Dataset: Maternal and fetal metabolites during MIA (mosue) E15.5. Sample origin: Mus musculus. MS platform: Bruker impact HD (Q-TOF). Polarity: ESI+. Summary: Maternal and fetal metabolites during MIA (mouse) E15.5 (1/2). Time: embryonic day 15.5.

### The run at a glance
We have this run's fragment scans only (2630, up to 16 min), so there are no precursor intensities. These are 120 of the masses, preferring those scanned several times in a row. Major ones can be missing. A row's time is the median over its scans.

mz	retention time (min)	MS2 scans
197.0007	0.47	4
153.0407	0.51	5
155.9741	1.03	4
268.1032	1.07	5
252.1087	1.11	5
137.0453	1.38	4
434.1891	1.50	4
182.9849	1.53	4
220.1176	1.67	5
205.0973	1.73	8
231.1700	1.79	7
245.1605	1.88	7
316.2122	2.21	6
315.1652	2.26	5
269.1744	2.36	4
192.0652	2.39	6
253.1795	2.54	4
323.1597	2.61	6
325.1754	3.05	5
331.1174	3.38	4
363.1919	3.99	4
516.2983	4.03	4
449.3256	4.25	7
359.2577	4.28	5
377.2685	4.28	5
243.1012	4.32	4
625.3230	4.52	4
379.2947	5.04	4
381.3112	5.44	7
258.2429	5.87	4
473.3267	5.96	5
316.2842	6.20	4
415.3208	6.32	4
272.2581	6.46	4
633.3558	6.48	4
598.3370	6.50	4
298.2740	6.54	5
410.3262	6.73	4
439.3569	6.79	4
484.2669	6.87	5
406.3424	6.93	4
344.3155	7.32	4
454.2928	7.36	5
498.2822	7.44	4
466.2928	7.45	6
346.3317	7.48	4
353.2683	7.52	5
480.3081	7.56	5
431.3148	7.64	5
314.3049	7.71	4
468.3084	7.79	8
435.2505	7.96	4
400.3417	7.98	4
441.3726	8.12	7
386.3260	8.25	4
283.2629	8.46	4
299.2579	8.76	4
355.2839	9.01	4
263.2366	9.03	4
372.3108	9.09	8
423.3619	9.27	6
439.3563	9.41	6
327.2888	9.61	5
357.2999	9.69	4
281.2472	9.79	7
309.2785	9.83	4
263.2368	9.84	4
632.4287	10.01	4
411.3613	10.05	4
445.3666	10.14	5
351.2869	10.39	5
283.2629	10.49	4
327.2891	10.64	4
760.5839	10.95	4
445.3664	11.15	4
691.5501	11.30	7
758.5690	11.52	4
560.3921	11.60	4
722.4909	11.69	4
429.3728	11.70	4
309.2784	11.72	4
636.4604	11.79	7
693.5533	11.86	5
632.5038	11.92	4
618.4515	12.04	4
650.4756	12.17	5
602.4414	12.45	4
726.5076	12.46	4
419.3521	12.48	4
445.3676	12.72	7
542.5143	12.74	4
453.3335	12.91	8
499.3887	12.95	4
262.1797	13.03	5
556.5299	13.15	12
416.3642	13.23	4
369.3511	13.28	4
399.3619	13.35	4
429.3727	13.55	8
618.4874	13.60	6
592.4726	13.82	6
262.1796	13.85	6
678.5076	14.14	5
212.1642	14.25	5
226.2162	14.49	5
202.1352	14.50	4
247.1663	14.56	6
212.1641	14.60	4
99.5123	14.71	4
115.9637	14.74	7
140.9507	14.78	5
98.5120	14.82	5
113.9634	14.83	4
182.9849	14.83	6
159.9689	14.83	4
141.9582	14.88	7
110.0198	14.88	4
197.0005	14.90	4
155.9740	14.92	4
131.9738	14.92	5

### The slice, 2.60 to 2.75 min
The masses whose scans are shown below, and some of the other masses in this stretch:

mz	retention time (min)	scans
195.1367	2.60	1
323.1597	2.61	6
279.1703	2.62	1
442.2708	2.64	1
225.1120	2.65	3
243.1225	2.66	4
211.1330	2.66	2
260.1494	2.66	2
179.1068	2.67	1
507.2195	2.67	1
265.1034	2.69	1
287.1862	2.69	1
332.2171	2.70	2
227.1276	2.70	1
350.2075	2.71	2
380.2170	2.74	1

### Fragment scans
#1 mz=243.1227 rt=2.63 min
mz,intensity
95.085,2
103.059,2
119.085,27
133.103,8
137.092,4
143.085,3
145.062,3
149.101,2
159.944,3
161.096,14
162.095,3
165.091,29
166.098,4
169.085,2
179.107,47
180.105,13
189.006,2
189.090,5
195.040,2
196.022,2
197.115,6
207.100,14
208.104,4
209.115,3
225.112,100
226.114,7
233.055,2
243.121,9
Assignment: Likely formula C12H18O5 ([M+H]+, ion C12H19O5+). (p = 0.97).
Candidates for C12H18O5 [M+H]+, with the chance of each:
0.10 O=C(O)CCC12CCCCC1(O)OC(=O)CC2
0.09 O=C(O)CCC1(CCC(=O)O)CCCCC1=O
0.07 O=C(O)CCCCC1C(=O)CCC1CC(=O)O (in silico)
0.05 CC1CCC(CC(=O)O)C(CCC(=O)O)C1=O
0.04 3-[3-(2-carboxyethyl)-2-oxocyclohexyl]propanoic acid, O=C(O)CCC1CCCC(CCC(=O)O)C1=O
0.65 something else

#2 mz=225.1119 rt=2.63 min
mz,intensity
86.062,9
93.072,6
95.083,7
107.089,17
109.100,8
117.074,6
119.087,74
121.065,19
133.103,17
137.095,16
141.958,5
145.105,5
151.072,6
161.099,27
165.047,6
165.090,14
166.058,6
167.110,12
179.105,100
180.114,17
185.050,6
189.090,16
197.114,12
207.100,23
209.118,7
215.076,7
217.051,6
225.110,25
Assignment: Elutes with scan 1, and the two masses fit one molecule, C12H18O5, as [M+H]+ there and [M+H-H2O]+ here. So this ion is probably C12H17O4+.

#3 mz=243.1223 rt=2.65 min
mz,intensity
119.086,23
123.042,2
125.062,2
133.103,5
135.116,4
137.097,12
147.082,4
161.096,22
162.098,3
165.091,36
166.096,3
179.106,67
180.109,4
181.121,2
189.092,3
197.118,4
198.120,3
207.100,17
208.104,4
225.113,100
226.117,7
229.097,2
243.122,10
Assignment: Precursor loses H2O to 225.113, 2 H2O to 207.100, CH2O2 + H2O to 179.106. Best ion formula, uncertain: C12H19O5+. The call may need more than this one scan. (p = 0.62)

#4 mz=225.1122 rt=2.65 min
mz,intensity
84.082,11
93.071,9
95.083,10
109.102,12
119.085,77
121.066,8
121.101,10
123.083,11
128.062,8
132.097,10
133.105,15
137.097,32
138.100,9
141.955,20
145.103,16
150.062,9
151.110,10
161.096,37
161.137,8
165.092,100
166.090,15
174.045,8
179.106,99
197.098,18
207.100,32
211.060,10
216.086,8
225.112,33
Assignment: Comes out with scan 1, and the two masses fit one molecule, C12H18O5, as [M+H]+ there and [M+H-H2O]+ here. From this scan alone: Precursor loses CH2O2 to 179.106, C2H4O2 to 165.092, CH2O2 + H2O to 161.096. Fragments with one fitting formula: 121.101 C9H13+, 119.085 C9H11+. No formula scored well. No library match.

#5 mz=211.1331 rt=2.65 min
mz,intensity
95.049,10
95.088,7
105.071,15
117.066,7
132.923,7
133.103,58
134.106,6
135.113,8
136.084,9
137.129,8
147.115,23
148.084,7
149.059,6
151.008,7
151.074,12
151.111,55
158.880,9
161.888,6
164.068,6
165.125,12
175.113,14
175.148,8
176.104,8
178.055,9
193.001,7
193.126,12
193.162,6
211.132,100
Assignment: Precursor loses 2 H2O to 175.113, C2H4O2 to 151.111. Ion formula C12H19O3+; adduct and structure open.

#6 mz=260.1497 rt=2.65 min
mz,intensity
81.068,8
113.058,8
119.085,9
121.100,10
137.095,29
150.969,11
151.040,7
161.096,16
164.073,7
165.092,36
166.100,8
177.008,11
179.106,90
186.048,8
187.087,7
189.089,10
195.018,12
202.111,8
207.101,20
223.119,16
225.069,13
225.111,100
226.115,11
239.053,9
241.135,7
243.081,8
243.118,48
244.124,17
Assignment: Elutes with scan 1, and the two masses fit one molecule, C12H18O5, as [M+H]+ there and [M+NH4]+ here. That would make the ion C12H22NO5+.

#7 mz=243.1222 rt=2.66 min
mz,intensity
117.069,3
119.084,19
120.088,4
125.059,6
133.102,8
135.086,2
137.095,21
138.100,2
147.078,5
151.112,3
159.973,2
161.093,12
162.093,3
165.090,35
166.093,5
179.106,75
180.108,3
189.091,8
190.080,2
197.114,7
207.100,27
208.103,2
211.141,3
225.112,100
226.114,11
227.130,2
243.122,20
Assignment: Likely formula C12H18O5 ([M+H]+, ion C12H19O5+). (p = 0.98).
Candidates for C12H18O5 [M+H]+, with the chance of each:
0.10 O=C(O)CCC12CCCCC1(O)OC(=O)CC2
0.09 O=C(O)CCC1(CCC(=O)O)CCCCC1=O
0.07 O=C(O)CCCCC1C(=O)CCC1CC(=O)O (in silico)
0.05 CC1CCC(CC(=O)O)C(CCC(=O)O)C1=O
0.04 3-[3-(2-carboxyethyl)-2-oxocyclohexyl]propanoic acid, O=C(O)CCC1CCCC(CCC(=O)O)C1=O
0.65 something else

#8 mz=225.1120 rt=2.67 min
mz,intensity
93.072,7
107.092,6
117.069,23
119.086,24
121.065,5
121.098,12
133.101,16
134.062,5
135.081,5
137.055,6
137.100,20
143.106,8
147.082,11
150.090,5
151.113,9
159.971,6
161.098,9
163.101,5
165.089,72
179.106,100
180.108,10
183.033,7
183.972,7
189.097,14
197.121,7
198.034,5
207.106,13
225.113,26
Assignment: Appears at about the same time as scan 1, and together they fit one molecule, C12H18O5, as [M+H]+ there and [M+H-H2O]+ here. The ion is then C12H17O4+.

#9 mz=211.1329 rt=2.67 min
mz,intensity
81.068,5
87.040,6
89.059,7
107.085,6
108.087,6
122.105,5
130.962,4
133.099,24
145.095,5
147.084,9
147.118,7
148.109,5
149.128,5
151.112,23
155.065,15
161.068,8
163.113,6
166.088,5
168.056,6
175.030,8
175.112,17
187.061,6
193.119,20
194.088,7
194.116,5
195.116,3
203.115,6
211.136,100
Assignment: Precursor loses 2 H2O to 175.112, C2H4O2 to 151.112, CH2O2 + H2O to 147.118. Fragments with one fitting formula: 151.112 C10H15O+, 149.128 C6H17N2O2+, 107.085 C8H11+, 89.059 C4H9O2+. No formula scored well. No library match.

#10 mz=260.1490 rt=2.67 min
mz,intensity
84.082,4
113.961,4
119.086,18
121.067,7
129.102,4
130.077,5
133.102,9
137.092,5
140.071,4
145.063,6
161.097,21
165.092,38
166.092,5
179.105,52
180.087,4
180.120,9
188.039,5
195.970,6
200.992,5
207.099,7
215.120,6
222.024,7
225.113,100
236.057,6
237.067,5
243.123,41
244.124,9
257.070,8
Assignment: Comes out with scan 1, and together they fit one molecule, C12H18O5, as [M+H]+ there and [M+NH4]+ here. So this ion is probably C12H22NO5+.

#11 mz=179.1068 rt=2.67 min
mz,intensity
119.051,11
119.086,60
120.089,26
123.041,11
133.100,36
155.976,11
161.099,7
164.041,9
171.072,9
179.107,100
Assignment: Likely formula C11H14O2 ([M+H]+, ion C11H15O2+). (p = 0.91)

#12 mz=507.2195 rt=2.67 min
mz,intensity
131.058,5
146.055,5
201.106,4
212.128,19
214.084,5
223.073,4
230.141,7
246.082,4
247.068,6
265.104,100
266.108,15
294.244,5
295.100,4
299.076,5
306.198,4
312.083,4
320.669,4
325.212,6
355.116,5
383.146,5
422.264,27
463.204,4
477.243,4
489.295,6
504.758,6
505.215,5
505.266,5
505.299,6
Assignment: Appears at about the same time as scan 1, and the two masses fit one molecule, C12H18O5, as [M+H]+ there and [2M+Na]+ here. So this ion is probably C24H36NaO10+.

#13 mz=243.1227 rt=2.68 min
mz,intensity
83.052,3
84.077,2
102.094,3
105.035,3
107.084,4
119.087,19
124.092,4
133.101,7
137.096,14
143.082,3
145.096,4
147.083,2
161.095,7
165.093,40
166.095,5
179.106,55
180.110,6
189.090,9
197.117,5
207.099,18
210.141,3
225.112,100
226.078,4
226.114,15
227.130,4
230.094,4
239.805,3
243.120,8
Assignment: Precursor loses H2O to 225.112, CH2O2 + H2O to 179.106. Best ion formula, uncertain: C12H19O5+. The call may need more than this one scan. (p = 0.50)

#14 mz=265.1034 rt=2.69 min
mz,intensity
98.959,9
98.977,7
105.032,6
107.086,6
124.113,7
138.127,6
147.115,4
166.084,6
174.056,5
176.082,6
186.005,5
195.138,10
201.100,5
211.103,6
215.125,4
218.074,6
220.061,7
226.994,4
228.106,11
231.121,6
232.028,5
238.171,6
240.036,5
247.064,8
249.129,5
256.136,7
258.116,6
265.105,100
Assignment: Best ion formula, uncertain: C12H18NaO5+. This ion alone may not settle the call.

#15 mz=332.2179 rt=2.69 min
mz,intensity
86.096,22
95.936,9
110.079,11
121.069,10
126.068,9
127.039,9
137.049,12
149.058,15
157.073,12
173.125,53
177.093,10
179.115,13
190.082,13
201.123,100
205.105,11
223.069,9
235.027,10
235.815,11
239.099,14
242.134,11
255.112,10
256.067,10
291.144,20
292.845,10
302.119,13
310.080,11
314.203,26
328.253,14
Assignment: Best ion formula, uncertain: C15H30N3O5+.

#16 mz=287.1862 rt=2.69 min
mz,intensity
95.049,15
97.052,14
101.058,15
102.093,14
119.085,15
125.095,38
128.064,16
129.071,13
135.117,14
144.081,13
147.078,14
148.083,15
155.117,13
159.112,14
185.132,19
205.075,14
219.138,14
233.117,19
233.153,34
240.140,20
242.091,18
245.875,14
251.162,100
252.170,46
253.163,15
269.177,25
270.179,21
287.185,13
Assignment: Fragments with one fitting formula: 135.117 C10H15+, 95.049 C6H7O+. No formula scored well. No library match.

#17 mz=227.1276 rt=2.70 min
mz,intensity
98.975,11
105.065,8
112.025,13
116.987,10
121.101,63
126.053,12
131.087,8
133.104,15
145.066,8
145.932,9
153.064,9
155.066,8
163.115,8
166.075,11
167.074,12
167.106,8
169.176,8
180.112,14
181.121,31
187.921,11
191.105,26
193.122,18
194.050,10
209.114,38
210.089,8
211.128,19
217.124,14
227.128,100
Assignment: Precursor loses 2 H2O to 191.105, CH2O2 to 181.121, C2H4O2 to 167.106. Ion formula C12H19O4+; adduct and structure open.

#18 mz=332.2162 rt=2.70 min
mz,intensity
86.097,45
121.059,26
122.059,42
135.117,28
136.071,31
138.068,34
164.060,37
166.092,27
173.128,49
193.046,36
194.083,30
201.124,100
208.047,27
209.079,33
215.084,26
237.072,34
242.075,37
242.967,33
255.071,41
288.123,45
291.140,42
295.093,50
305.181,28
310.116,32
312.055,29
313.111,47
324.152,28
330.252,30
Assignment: Fragments with one fitting formula: 173.128 C8H17N2O2+, 135.117 C10H15+, 122.059 C7H8NO+. No formula scored well. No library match.

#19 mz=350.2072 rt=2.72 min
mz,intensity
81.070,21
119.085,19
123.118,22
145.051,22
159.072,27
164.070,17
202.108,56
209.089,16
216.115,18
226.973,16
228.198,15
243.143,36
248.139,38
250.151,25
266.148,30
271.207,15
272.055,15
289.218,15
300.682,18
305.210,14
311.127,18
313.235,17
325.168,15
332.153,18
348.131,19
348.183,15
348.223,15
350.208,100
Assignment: Best ion formula, uncertain: C18H28N3O4+.

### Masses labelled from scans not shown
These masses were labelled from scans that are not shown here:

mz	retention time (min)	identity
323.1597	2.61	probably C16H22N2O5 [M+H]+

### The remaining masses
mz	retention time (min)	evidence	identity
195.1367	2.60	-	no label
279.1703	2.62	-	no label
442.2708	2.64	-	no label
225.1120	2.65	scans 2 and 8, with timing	probably [M+H-H2O]+ of the molecule that gives 243.1225 (C12H18O5)
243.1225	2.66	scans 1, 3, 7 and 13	probably C12H18O5 [M+H]+
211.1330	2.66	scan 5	probably C12H19O3+
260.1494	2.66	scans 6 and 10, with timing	probably [M+NH4]+ of the molecule that gives 243.1225 (C12H18O5)
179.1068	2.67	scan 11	probably C11H14O2 [M+H]+
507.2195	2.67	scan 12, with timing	probably [2M+Na]+ of the molecule that gives 243.1225 (C12H18O5)
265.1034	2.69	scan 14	tentatively C12H18NaO5+
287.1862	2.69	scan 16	no label
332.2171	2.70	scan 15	tentatively C15H30N3O5+
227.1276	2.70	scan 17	probably C12H19O4+
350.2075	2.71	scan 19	tentatively C18H28N3O4+
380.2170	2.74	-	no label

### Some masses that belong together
- At 2.66 min, 4 masses probably come from one molecule, C12H18O5: 243.1225 [M+H]+, 260.1494 [M+NH4]+, 225.1120 [M+H-H2O]+ and 507.2195 [2M+Na]+.